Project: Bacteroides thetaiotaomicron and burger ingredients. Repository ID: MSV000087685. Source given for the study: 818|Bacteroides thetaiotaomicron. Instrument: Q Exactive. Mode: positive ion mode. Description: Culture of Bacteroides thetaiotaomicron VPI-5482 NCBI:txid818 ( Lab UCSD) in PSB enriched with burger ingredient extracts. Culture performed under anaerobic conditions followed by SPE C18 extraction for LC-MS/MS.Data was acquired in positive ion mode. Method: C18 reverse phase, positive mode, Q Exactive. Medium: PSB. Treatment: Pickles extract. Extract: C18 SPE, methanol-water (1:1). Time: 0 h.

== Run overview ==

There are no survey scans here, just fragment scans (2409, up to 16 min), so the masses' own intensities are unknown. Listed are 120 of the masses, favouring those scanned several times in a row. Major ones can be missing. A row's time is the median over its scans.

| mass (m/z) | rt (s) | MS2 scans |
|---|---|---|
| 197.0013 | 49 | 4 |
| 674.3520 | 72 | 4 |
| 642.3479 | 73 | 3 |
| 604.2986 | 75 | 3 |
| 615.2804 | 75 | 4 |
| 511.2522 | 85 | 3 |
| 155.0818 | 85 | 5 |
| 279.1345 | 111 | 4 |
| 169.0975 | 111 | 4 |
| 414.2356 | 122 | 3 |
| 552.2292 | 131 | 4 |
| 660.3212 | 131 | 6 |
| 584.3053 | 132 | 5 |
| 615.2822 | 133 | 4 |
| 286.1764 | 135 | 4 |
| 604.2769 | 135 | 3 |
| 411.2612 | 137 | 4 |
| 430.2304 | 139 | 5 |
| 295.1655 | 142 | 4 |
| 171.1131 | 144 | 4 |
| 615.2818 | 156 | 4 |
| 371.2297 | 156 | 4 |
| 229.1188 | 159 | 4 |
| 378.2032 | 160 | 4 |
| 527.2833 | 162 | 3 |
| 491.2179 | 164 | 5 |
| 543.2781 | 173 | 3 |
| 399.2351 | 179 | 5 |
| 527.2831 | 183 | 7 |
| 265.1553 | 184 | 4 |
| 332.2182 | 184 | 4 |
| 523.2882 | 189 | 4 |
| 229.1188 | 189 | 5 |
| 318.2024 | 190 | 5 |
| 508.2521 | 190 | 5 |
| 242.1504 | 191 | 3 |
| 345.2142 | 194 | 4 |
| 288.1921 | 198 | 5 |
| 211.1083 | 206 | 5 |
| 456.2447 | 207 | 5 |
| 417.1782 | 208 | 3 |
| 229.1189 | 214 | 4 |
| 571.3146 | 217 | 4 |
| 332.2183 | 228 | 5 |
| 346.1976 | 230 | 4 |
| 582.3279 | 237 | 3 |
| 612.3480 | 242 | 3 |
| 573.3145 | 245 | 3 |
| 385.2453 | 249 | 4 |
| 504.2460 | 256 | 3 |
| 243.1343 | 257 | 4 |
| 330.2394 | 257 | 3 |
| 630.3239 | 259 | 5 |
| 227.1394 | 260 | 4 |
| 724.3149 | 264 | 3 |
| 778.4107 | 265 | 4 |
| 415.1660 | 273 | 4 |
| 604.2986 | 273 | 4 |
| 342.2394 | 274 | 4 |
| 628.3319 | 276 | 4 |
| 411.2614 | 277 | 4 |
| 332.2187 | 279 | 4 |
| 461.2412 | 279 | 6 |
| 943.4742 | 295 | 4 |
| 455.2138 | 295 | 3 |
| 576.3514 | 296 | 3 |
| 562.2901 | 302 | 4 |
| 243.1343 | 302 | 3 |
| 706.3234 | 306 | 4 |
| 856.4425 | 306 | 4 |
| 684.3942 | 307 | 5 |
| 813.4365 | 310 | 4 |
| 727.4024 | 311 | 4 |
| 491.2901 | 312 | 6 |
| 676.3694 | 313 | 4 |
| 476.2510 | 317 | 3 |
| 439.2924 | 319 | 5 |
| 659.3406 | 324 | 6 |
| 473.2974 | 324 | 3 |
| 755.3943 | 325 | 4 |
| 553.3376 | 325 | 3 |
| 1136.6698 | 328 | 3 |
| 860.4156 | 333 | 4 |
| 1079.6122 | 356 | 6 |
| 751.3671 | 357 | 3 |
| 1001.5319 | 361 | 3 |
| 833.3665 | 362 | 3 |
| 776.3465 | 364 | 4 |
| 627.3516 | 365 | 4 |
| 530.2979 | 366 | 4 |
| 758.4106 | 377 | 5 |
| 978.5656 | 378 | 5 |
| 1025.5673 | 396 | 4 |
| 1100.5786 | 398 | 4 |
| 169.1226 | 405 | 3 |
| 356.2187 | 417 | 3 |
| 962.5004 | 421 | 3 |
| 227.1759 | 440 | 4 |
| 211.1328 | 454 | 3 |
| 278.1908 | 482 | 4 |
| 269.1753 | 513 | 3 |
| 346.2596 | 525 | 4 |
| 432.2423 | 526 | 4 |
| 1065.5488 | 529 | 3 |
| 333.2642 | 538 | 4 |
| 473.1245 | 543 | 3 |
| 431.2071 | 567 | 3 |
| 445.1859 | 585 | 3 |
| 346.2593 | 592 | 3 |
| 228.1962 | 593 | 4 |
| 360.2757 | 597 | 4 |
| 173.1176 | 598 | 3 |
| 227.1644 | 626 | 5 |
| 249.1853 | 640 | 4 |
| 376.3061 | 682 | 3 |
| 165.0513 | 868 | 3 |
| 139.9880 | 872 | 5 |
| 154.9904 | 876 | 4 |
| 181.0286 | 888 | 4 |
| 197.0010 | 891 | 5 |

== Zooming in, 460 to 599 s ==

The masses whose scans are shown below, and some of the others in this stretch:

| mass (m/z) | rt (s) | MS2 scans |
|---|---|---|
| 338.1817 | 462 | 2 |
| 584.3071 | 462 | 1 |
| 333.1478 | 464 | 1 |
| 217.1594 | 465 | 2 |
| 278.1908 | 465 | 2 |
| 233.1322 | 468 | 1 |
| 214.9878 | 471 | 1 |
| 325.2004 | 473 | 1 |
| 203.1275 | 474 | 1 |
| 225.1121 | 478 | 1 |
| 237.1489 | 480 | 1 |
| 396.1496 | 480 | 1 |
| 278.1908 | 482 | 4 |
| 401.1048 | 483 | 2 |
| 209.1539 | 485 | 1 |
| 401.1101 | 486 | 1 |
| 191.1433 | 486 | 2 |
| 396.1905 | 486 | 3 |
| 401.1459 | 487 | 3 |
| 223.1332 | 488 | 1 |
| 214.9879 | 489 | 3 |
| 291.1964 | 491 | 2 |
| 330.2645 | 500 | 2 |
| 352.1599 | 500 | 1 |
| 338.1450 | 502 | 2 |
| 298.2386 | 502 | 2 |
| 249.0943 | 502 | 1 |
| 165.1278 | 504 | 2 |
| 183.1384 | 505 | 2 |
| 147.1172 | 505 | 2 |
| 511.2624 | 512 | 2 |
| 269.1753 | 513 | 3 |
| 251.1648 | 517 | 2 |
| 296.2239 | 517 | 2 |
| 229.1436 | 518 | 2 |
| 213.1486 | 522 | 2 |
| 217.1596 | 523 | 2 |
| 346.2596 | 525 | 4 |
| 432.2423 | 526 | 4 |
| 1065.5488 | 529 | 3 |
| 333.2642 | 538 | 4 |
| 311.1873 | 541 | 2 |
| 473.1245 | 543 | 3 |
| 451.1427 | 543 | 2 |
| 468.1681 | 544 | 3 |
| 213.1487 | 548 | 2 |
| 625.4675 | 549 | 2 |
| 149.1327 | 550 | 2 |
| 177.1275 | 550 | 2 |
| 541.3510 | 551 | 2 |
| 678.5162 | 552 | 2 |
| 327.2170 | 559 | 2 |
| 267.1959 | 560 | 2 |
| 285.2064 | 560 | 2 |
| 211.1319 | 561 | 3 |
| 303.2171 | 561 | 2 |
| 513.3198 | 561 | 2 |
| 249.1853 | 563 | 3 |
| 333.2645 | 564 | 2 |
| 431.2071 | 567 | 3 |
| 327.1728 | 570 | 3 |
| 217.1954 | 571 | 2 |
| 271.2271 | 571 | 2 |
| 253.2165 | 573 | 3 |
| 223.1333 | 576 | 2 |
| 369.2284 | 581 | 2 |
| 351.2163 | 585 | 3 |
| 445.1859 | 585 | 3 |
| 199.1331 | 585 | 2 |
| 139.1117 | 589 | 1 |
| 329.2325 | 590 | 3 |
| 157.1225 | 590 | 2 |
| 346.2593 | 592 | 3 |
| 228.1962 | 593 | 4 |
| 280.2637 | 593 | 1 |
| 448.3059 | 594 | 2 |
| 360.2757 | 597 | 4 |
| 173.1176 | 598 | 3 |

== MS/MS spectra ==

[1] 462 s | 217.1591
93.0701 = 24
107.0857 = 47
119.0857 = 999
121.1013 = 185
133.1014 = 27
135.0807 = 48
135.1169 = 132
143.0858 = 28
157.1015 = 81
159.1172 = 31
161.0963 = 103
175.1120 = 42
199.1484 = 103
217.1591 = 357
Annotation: The ion is C15H21O+. Class: Prenol lipids.
Peak assignments:
  107.0857: C8H11+ (loss of C7H10O)
  119.0857: C9H11+ (loss of C6H10O)
  121.1013: C9H13+ (loss of C6H8O)
  135.0807: C9H11O+ (loss of C6H10)
  135.1169: C10H15+ (loss of C5H6O)
  157.1015: C12H13+ (loss of C3H8O)
  161.0963: C11H13O+ (loss of C4H8)
  175.1120: C12H15O+ (loss of C3H6)
  199.1484: C15H19+ (loss of H2O)
  217.1591: precursor

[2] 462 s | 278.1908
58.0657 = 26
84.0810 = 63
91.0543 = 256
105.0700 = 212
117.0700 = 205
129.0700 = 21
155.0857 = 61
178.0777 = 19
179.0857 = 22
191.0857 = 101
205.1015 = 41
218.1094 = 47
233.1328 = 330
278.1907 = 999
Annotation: Level 2: Amitriptyline | C20H23N | [M+H]+ | CN(C)CCC=C1c2ccccc2CCc2ccccc21. (Benzenoids / Dibenzocycloheptenes).
Peak assignments:
  58.0657: C3H8N+ dimethyliminium
  84.0810: C5H10N+ (loss of C15H14)
  91.0543: C7H7+ benzyl/tropylium
  105.0700: C8H9+ (loss of C12H15N)
  117.0700: C9H9+ (loss of C11H15N)
  129.0700: C10H9+ (loss of C10H15N)
  155.0857: C12H11+ (loss of C8H13N)
  179.0857: C14H11+ (loss of C6H13N)
  191.0857: C15H11+ (loss of C5H13N)
  205.1015: C16H13+ from *C=C1c2ccccc2CCc2ccccc21
  218.1094: C17H14+•
  233.1328: C18H17+ (loss of C2H7N)
  278.1907: precursor

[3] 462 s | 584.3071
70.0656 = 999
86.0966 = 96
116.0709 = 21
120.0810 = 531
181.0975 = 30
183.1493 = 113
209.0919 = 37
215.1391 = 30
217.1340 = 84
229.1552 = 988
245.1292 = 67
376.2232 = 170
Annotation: Ion C30H42N5O7+, likely [M+H]+ of C30H41N5O7; structure open. Class: Polypeptides.
Structure candidates for C30H41N5O7 [M+H]+, most likely first:
  CCC(C)C(NC(=O)C1CCCN1C(=O)C(Cc1ccccc1)NC(=O)C1CCCN1C(=O)C1CCC(=O)N1)C(=O)O (in silico), p=0.11
  CC(C)CC(NC(=O)C1CCCN1C(=O)C(Cc1ccccc1)NC(=O)C1CCCN1C(=O)C1CCC(=O)N1)C(=O)O (in silico), p=0.03
  something else, p=0.86
Peak assignments:
  70.0656: C4H8N+
  86.0966: C5H12N+
  120.0810: C8H10N+
  183.1493: C10H19N2O+
  217.1340: C13H17N2O+
  229.1552: C11H21N2O3+
  245.1292: C14H17N2O2+
  376.2232: C20H30N3O4+

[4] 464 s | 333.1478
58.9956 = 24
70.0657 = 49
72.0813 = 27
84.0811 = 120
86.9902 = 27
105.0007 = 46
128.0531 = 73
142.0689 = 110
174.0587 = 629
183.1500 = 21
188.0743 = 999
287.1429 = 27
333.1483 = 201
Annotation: Ion C14H25N2O5S+, likely [M+H]+ of C14H24N2O5S; structure open. Class: Carboxylic acids and derivatives.
Peak assignments:
  70.0657: C4H8N+
  84.0811: C5H10N+
  105.0007: C3H5O2S+
  128.0531: C6H10NS+
  142.0689: C7H12NS+ (loss of C7H13NO5)
  174.0587: C7H12NO2S+ (loss of C7H13NO3)
  188.0743: C8H14NO2S+ (loss of C6H11NO3)
  333.1483: precursor

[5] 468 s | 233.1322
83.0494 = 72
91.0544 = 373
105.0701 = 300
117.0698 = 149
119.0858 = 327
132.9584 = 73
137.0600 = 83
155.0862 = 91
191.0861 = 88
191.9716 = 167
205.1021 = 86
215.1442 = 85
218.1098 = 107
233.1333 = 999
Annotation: The ion is C18H17+.
Peak assignments:
  91.0544: C7H7+ (loss of C11H10)
  105.0701: C8H9+ (loss of C10H8)
  117.0698: C9H9+ (loss of C9H8)
  119.0858: C9H11+ (loss of C9H6)
  155.0862: C12H11+ (loss of C6H6)
  191.0861: C15H11+ (loss of C3H6)
  205.1021: C16H13+ (loss of C2H4)
  218.1098: C17H14+•
  233.1333: precursor

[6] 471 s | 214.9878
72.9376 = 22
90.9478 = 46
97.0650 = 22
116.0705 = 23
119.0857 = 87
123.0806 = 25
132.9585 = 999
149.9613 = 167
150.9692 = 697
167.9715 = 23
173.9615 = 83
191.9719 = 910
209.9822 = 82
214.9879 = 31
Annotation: Likely inorganic or metal-containing ion.

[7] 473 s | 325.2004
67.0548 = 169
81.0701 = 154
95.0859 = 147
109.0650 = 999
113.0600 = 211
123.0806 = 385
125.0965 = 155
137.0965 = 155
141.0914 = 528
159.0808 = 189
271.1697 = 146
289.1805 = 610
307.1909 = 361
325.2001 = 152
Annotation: The ion is C18H29O5+.
Peak assignments:
  67.0548: C5H7+
  81.0701: C6H9+
  95.0859: C7H11+
  109.0650: C7H9O+
  113.0600: C6H9O2+
  123.0806: C8H11O+
  125.0965: C8H13O+
  137.0965: C9H13O+ (loss of C9H16O4)
  141.0914: C8H13O2+ (loss of C10H16O3)
  159.0808: C11H11O+
  271.1697: C18H23O2+ (loss of 3 H2O)
  289.1805: C18H25O3+ (loss of 2 H2O)
  307.1909: C18H27O4+ (loss of H2O)
  325.2001: precursor

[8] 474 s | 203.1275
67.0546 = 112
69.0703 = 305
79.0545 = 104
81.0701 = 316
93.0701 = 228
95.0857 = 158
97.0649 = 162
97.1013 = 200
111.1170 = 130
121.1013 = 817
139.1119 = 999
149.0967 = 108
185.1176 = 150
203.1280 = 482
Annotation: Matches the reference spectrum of Sebacic acid. Formula C10H18O4, ion [M+H]+, structure O=C(O)CCCCCCCCC(=O)O. Shorthand FA 10:1;O2. (Lipids and lipid-like molecules > Fatty Acyls).
Peak assignments:
  67.0546: C5H7+ (loss of C5H12O4)
  69.0703: C5H9+ (loss of C5H10O4)
  79.0545: C6H7+
  81.0701: C6H9+ (loss of C4H10O4)
  93.0701: C7H9+
  95.0857: C7H11+ (loss of C3H8O4)
  97.0649: C6H9O+ (loss of C4H10O3)
  97.1013: C7H13+ (loss of C3H6O4)
  111.1170: C8H15+ (loss of C2H4O4)
  121.1013: C9H13+
  139.1119: C9H15O+ (loss of CH2O2 + H2O)
  149.0967: C10H13O+ (loss of 3 H2O)
  203.1280: precursor

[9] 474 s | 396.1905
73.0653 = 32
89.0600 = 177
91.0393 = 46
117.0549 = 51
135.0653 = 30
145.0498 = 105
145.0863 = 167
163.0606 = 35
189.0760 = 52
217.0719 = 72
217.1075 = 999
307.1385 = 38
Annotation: Fragments with one fitting formula: 145.0863 C7H13O3+, 145.0498 C6H9O4+, 117.0549 C5H9O3+, 89.0600 C4H9O2+.

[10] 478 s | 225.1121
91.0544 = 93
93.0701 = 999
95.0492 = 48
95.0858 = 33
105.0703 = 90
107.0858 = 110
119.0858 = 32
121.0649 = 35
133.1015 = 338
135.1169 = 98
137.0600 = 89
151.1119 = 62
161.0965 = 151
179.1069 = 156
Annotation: The ion is C12H17O4+.
Peak assignments:
  91.0544: C7H7+ (loss of C5H10O4)
  93.0701: C7H9+ (loss of C5H8O4)
  95.0492: C6H7O+ (loss of C6H10O3)
  105.0703: C8H9+ (loss of C4H8O4)
  107.0858: C8H11+ (loss of C4H6O4)
  133.1015: C10H13+ (loss of C2H4O4)
  135.1169: C10H15+ (loss of C2H2O4)
  137.0600: C8H9O2+ (loss of C4H8O2)
  151.1119: C10H15O+ (loss of C2H2O3)
  161.0965: C11H13O+ (loss of CH2O2 + H2O)
  179.1069: C11H15O2+ (loss of CH2O2)

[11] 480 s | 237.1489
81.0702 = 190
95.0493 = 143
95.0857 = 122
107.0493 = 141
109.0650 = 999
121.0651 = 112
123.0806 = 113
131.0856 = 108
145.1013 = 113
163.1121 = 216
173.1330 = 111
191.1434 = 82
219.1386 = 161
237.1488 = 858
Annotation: The ion is C14H21O3+.
Peak assignments:
  81.0702: C6H9+ (loss of C8H12O3)
  95.0493: C6H7O+ (loss of C8H14O2)
  95.0857: C7H11+ (loss of C7H10O3)
  107.0493: C7H7O+ (loss of C7H14O2)
  109.0650: C7H9O+ (loss of C7H12O2)
  121.0651: C8H9O+ (loss of C6H12O2)
  123.0806: C8H11O+ (loss of C6H10O2)
  131.0856: C10H11+ (loss of C4H10O3)
  145.1013: C11H13+ (loss of C3H8O3)
  163.1121: C11H15O+ (loss of C3H6O2)
  173.1330: C13H17+ (loss of CH2O2 + H2O)
  191.1434: C13H19O+ (loss of CH2O2)
  219.1386: C14H19O2+ (loss of H2O)
  237.1488: precursor

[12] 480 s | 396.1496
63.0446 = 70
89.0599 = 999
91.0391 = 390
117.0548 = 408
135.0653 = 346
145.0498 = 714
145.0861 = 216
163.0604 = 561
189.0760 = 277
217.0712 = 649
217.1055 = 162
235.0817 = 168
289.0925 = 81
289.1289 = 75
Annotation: [M+NH4]+ of C15H22O11; best candidate, uncertain: CC(O)C(=O)OC(C)C(=O)OC(C)C(=O)OC(C)C(=O)OC(C)C(=O)O. Class: Carboxylic acids and derivatives.
Structure candidates for C15H22O11 [M+NH4]+, most likely first:
  CC(O)C(=O)OC(C)C(=O)OC(C)C(=O)OC(C)C(=O)OC(C)C(=O)O, p=0.64
  something else, p=0.36
Peak assignments:
  63.0446: C2H7O2+
  89.0599: C4H9O2+
  91.0391: C3H7O3+
  117.0548: C5H9O3+
  135.0653: C5H11O4+
  145.0498: C6H9O4+
  145.0861: C7H13O3+
  163.0604: C6H11O5+
  189.0760: C8H13O5+
  217.0712: C9H13O6+ (loss of C6H13NO5)
  235.0817: C9H15O7+ (loss of C6H11NO4)
  289.0925: C12H17O8+ (loss of C3H9NO3)
  289.1289: C13H21O7+ (loss of C2H5NO4)

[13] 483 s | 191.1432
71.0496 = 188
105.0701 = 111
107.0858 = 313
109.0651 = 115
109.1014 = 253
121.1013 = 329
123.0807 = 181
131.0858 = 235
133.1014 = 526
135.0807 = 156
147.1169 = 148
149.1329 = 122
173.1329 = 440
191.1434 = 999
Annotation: The ion is C13H19O+.
Peak assignments:
  71.0496: C4H7O+ (loss of C9H12)
  105.0701: C8H9+ (loss of C5H10O)
  107.0858: C8H11+ (loss of C5H8O)
  109.0651: C7H9O+ (loss of C6H10)
  109.1014: C8H13+ (loss of C5H6O)
  121.1013: C9H13+ (loss of C4H6O)
  123.0807: C8H11O+ (loss of C5H8)
  131.0858: C10H11+ (loss of C3H8O)
  133.1014: C10H13+ (loss of C3H6O)
  135.0807: C9H11O+ (loss of C4H8)
  147.1169: C11H15+ (loss of C2H4O)
  149.1329: C11H17+ (loss of C2H2O)
  173.1329: C13H17+ (loss of H2O)
  191.1434: precursor

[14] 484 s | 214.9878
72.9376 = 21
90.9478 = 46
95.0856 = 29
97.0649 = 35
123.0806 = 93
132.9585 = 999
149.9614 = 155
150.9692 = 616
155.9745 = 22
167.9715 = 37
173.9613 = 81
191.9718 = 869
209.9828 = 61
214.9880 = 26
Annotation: Likely inorganic or metal-containing ion.

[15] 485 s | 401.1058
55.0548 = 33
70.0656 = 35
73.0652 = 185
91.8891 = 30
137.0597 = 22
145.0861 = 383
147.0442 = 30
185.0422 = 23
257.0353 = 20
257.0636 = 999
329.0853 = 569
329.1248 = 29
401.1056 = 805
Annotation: Comes out with scan 12, and the two masses fit one molecule, C15H22O11, as [M+NH4]+ there and [M+Na]+ here. [M+Na]+ of C15H22O11; best candidate, uncertain: CC(O)C(=O)OC(C)C(=O)OC(C)C(=O)OC(C)C(=O)OC(C)C(=O)O. Another ion of the same compound would help confirm this.
Peak assignments:
  73.0652: C4H9O+
  145.0861: C7H13O3+
  257.0636: C9H14NaO7+ (loss of C6H8O4)
  329.0853: C12H18NaO9+ (loss of C3H4O2)
  401.1056: precursor

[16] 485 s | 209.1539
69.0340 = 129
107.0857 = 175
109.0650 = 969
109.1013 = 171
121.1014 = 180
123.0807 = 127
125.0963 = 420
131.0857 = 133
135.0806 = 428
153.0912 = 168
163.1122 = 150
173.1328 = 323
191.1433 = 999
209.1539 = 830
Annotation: The ion is C13H21O2+.
Peak assignments:
  69.0340: C4H5O+ (loss of C9H16O)
  107.0857: C8H11+ (loss of C5H10O2)
  109.0650: C7H9O+ (loss of C6H12O)
  109.1013: C8H13+ (loss of C5H8O2)
  121.1014: C9H13+ (loss of C4H8O2)
  123.0807: C8H11O+ (loss of C5H10O)
  125.0963: C8H13O+ (loss of C5H8O)
  131.0857: C10H11+
  135.0806: C9H11O+ (loss of C4H10O)
  153.0912: C9H13O2+ (loss of C4H8)
  163.1122: C11H15O+ (loss of C2H6O)
  173.1328: C13H17+ (loss of 2 H2O)
  191.1433: C13H19O+ (loss of H2O)
  209.1539: precursor

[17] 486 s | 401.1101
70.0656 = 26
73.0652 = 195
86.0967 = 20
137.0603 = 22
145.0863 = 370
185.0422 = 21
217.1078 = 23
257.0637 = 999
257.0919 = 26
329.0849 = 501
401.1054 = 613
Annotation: Fragments with one fitting formula: 145.0863 C7H13O3+, 73.0652 C4H9O+.

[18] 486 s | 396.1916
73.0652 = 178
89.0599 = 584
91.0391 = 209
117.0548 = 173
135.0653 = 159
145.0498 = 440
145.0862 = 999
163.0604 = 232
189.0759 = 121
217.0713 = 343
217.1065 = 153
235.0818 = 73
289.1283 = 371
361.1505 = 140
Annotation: Fragments with one fitting formula: 163.0604 C6H11O5+, 145.0862 C7H13O3+, 145.0498 C6H9O4+, 135.0653 C5H11O4+, 117.0548 C5H9O3+, 91.0391 C3H7O3+, 89.0599 C4H9O2+, 73.0652 C4H9O+.

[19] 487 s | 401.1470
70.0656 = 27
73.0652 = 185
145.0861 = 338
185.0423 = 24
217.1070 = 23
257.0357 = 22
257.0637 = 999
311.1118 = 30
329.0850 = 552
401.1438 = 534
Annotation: Fragments with one fitting formula: 145.0861 C7H13O3+, 73.0652 C4H9O+.

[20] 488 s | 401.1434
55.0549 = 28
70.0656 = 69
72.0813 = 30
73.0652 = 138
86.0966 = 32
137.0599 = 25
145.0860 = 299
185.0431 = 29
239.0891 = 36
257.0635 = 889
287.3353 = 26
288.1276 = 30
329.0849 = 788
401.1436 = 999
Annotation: Ion formula probably C16H26NaO10+. Another ion of the same compound would help confirm this.
Peak assignments:
  73.0652: C4H9O+
  145.0860: C7H13O3+
  239.0891: C10H16NaO5+ (loss of C6H10O5)
  257.0635: C9H14NaO7+ (loss of C7H12O3)
  329.0849: C12H18NaO9+ (loss of C4H8O)
  401.1436: precursor

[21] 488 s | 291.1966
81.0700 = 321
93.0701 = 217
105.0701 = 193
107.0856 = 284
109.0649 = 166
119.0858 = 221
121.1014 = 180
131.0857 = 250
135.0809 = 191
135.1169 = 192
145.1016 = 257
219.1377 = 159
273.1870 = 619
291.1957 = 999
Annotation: The ion is C18H27O3+.
Peak assignments:
  81.0700: C6H9+
  93.0701: C7H9+ (loss of C11H18O3)
  105.0701: C8H9+ (loss of C10H18O3)
  107.0856: C8H11+ (loss of C10H16O3)
  109.0649: C7H9O+ (loss of C11H18O2)
  119.0858: C9H11+ (loss of C9H16O3)
  121.1014: C9H13+ (loss of C9H14O3)
  131.0857: C10H11+ (loss of C8H16O3)
  135.0809: C9H11O+ (loss of C9H16O2)
  135.1169: C10H15+ (loss of C8H12O3)
  145.1016: C11H13+ (loss of C7H14O3)
  219.1377: C14H19O2+ (loss of C4H8O)
  291.1957: precursor

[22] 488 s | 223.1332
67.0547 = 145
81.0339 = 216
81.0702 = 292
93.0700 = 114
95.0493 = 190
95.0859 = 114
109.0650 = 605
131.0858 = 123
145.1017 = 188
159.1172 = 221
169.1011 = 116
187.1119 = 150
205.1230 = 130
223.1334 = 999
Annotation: The ion is C13H19O3+.
Peak assignments:
  67.0547: C5H7+ (loss of C8H12O3)
  81.0339: C5H5O+ (loss of C8H14O2)
  81.0702: C6H9+ (loss of C7H10O3)
  93.0700: C7H9+ (loss of C6H10O3)
  95.0493: C6H7O+ (loss of C7H12O2)
  95.0859: C7H11+ (loss of C6H8O3)
  109.0650: C7H9O+ (loss of C6H10O2)
  131.0858: C10H11+ (loss of C3H8O3)
  145.1017: C11H13+ (loss of C2H6O3)
  159.1172: C12H15+ (loss of CH2O2 + H2O)
  169.1011: C13H13+ (loss of 3 H2O)
  187.1119: C13H15O+ (loss of 2 H2O)
  205.1230: C13H17O2+ (loss of H2O)
  223.1334: precursor

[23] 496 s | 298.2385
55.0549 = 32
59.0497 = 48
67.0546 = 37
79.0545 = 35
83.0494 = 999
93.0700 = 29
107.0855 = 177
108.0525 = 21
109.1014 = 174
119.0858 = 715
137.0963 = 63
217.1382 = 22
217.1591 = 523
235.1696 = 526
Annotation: Ion C17H32NO3+, likely [M+NH4]+ of C17H28O3; structure open.
Peak assignments:
  59.0497: C3H7O+
  83.0494: C5H7O+
  107.0855: C8H11+ (loss of C9H21NO3)
  109.1014: C8H13+ (loss of C9H19NO3)
  119.0858: C9H11+
  137.0963: C9H13O+ (loss of C8H19NO2)
  217.1591: C15H21O+
  235.1696: C15H23O2+

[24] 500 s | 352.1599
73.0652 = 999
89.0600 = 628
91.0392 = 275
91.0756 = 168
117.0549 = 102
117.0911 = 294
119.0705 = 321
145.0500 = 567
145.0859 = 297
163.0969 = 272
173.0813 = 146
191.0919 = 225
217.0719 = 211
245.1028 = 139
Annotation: Ion C14H26NO9+, likely [M+NH4]+ of C14H22O9; structure open. Class: Carboxylic acids and derivatives.
Structure candidates for C14H22O9 [M+NH4]+, most likely first:
  CCOC(=O)C(C)OC(=O)C(C)OC(=O)C(C)OC(=O)C(C)O, p=0.28
  CCOC(C)C(=O)OC(C)C(=O)OC(C)C(=O)OC(C)C(=O)O (in silico), p=0.06
  something else, p=0.66
Peak assignments:
  73.0652: C4H9O+
  89.0600: C4H9O2+
  91.0392: C3H7O3+
  91.0756: C4H11O2+
  117.0549: C5H9O3+
  117.0911: C6H13O2+
  119.0705: C5H11O3+
  145.0500: C6H9O4+
  145.0859: C7H13O3+
  163.0969: C7H15O4+ (loss of C7H11NO5)
  173.0813: C8H13O4+ (loss of C6H13NO5)
  191.0919: C8H15O5+ (loss of C6H11NO4)
  217.0719: C9H13O6+ (loss of C5H13NO3)
  245.1028: C11H17O6+ (loss of C3H9NO3)

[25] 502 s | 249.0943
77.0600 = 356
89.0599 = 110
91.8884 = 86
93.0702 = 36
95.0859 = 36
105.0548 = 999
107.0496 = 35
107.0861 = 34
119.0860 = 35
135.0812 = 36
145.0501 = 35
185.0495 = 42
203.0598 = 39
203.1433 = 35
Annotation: Fragments with one fitting formula: 105.0548 C4H9O3+, 89.0599 C4H9O2+, 77.0600 C3H9O2+.

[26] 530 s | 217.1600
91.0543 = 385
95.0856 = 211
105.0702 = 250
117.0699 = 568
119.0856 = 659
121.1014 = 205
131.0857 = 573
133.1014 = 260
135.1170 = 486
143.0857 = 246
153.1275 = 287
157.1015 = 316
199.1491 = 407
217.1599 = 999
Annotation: [M+H-H2O]+ of C15H22O2; best candidate, uncertain: 9-phenyl nonanoic acid, O=C(O)CCCCCCCCc1ccccc1.
Structure candidates for C15H22O2 [M+H-H2O]+, most likely first:
  9-phenyl nonanoic acid, O=C(O)CCCCCCCCc1ccccc1, p=0.65
  something else, p=0.35
Peak assignments:
  91.0543: C7H7+ (loss of C8H14O)
  95.0856: C7H11+ (loss of C8H10O)
  105.0702: C8H9+ (loss of C7H12O)
  117.0699: C9H9+ (loss of C6H12O)
  119.0856: C9H11+ (loss of C6H10O)
  121.1014: C9H13+ (loss of C6H8O)
  131.0857: C10H11+ (loss of C5H10O)
  133.1014: C10H13+ (loss of C5H8O)
  135.1170: C10H15+ (loss of C5H6O)
  143.0857: C11H11+ (loss of C4H10O)
  153.1275: C10H17O+ (loss of C5H4)
  157.1015: C12H13+ (loss of C3H8O)
  199.1491: C15H19+ (loss of H2O)
  217.1599: precursor

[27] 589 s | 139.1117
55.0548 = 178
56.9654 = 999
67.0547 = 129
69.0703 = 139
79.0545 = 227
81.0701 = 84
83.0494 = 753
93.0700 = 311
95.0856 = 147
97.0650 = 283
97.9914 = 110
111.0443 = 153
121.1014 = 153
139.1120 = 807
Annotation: The ion is C9H15O+.
Peak assignments:
  55.0548: C4H7+ (loss of C5H8O)
  67.0547: C5H7+ (loss of C4H8O)
  69.0703: C5H9+ (loss of C4H6O)
  79.0545: C6H7+ (loss of C3H8O)
  81.0701: C6H9+ (loss of C3H6O)
  83.0494: C5H7O+ (loss of C4H8)
  93.0700: C7H9+ (loss of C2H6O)
  95.0856: C7H11+ (loss of C2H4O)
  97.0650: C6H9O+ (loss of C3H6)
  121.1014: C9H13+ (loss of H2O)
  139.1120: precursor

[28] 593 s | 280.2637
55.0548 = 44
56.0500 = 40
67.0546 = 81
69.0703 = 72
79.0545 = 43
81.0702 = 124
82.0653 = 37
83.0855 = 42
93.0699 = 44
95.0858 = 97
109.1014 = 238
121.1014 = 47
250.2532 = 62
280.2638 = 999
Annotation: Ion formula probably C18H34NO+.
Peak assignments:
  55.0548: C4H7+
  56.0500: C3H6N+
  67.0546: C5H7+
  69.0703: C5H9+
  79.0545: C6H7+
  81.0702: C6H9+ (loss of C12H25NO)
  82.0653: C5H8N+ (loss of C13H26O)
  83.0855: C6H11+ (loss of C12H23NO)
  93.0699: C7H9+ (loss of C11H25NO)
  95.0858: C7H11+ (loss of C11H23NO)
  109.1014: C8H13+ (loss of C10H21NO)
  121.1014: C9H13+ (loss of C9H21NO)
  250.2532: C17H32N+ (loss of CH2O)
  280.2638: precursor

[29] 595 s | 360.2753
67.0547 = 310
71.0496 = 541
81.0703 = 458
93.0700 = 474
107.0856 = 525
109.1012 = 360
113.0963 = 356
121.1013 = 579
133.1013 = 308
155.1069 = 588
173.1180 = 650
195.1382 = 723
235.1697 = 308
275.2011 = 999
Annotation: Ion C19H38NO5+, likely [M+NH4]+ of C19H34O5; structure open.
Peak assignments:
  67.0547: C5H7+
  71.0496: C4H7O+
  81.0703: C6H9+
  93.0700: C7H9+
  107.0856: C8H11+
  109.1012: C8H13+
  113.0963: C7H13O+
  121.1013: C9H13+
  133.1013: C10H13+
  155.1069: C9H15O2+
  173.1180: C9H17O3+ (loss of C10H21NO2)
  195.1382: C12H19O2+
  275.2011: C18H27O2+

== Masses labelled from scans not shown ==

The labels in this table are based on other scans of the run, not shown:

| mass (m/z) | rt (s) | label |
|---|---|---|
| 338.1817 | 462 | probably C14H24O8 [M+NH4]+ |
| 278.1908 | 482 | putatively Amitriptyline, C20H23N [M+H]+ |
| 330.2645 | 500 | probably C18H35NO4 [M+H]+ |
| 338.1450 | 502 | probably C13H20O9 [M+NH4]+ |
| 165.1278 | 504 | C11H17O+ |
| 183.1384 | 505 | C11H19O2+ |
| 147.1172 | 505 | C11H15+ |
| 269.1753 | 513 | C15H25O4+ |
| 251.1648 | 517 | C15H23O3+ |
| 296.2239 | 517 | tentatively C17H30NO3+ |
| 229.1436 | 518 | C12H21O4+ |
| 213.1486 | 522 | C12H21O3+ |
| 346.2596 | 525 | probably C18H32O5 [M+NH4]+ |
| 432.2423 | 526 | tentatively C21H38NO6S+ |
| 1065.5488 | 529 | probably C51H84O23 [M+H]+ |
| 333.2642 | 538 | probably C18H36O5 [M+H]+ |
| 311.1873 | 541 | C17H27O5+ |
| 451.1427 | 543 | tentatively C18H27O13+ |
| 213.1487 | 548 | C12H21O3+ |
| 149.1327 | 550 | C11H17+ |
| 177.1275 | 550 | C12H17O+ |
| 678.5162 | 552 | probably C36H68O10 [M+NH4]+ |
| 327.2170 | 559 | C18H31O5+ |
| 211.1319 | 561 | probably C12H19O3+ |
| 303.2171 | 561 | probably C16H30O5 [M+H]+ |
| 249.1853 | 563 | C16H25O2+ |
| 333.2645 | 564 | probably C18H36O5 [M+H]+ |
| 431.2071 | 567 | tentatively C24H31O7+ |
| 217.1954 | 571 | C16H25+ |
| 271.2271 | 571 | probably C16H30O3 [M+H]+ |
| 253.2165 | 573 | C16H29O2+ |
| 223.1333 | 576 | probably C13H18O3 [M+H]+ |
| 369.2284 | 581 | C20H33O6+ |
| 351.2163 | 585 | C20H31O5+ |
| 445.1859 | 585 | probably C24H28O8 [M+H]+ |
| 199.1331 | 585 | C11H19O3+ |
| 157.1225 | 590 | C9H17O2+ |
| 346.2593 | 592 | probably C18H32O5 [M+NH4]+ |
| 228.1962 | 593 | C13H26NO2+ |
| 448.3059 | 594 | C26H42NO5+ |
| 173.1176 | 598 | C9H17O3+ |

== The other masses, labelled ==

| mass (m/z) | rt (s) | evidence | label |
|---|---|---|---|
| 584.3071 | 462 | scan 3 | probably C30H41N5O7 [M+H]+ |
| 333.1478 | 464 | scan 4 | probably C14H24N2O5S [M+H]+ |
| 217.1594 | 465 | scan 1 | C15H21O+ |
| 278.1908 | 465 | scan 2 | putatively Amitriptyline, C20H23N [M+H]+ |
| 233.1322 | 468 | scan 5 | C18H17+ |
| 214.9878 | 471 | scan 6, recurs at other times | probably an inorganic or metal-containing ion (perhaps background, or a peak's tail) |
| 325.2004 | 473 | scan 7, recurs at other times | C18H29O5+ (perhaps background, or a peak's tail) |
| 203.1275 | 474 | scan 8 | putatively Sebacic acid, C10H18O4 [M+H]+ |
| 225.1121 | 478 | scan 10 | C12H17O4+ |
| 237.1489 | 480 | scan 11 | C14H21O3+ |
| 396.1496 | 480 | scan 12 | tentatively CC(O)C(=O)OC(C)C(=O)OC(C)C(=O)OC(C)C(=O)OC(C)C(=O)O, C15H22O11 [M+NH4]+, usually a lab contaminant |
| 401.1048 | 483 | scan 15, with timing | probably [M+Na]+ of the molecule that gives 396.1496 (C15H22O11), usually a lab contaminant |
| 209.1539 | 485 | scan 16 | C13H21O2+ |
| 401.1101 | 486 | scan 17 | not assigned |
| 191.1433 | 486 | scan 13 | C13H19O+ |
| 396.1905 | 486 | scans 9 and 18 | not assigned |
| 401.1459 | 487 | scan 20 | tentatively C16H26NaO10+ |
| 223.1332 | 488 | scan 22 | C13H19O3+ |
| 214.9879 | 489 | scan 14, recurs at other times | probably an inorganic or metal-containing ion (perhaps background, or a peak's tail) |
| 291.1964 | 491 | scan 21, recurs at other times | C18H27O3+ (perhaps background, or a peak's tail) |
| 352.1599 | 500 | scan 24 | probably C14H22O9 [M+NH4]+ |
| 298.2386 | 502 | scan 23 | probably C17H28O3 [M+NH4]+ |
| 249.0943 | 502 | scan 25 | not assigned |
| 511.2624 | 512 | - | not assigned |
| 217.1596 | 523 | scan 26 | tentatively 9-phenyl nonanoic acid, C15H22O2 [M+H-H2O]+, often an added standard |
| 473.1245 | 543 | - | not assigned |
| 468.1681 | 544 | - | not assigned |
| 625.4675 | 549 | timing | probably [M+H-2H2O]+ of the molecule that gives 678.5162 (C36H68O10) |
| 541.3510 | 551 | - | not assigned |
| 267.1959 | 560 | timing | probably [M+H-2H2O]+ of the molecule that gives 303.2171 (C16H30O5) |
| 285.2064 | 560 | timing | probably [M+H-H2O]+ of the molecule that gives 303.2171 (C16H30O5) |
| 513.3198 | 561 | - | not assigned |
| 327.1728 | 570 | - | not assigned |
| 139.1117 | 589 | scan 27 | C9H15O+ |
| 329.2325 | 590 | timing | probably [M+H]+ of the molecule that gives 346.2593 (C18H32O5) |
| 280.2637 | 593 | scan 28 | tentatively C18H34NO+ |
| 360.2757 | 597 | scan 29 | probably C19H34O5 [M+NH4]+ |

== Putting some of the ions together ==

- At 480 s, 2 masses probably come from one molecule, tentatively CC(O)C(=O)OC(C)C(=O)OC(C)C(=O)OC(C)C(=O)OC(C)C(=O)O (C15H22O11), usually a lab contaminant: 396.1496 [M+NH4]+ and 401.1048 [M+Na]+.
- At 552 s, 2 masses probably come from one molecule, C36H68O10: 678.5162 [M+NH4]+ and 625.4675 [M+H-2H2O]+.
- At 561 s, 3 masses probably come from one molecule, C16H30O5: 303.2171 [M+H]+, 285.2064 [M+H-H2O]+ and 267.1959 [M+H-2H2O]+.
- At 592 s, 2 masses probably come from one molecule, C18H32O5: 346.2593 [M+NH4]+ and 329.2325 [M+H]+.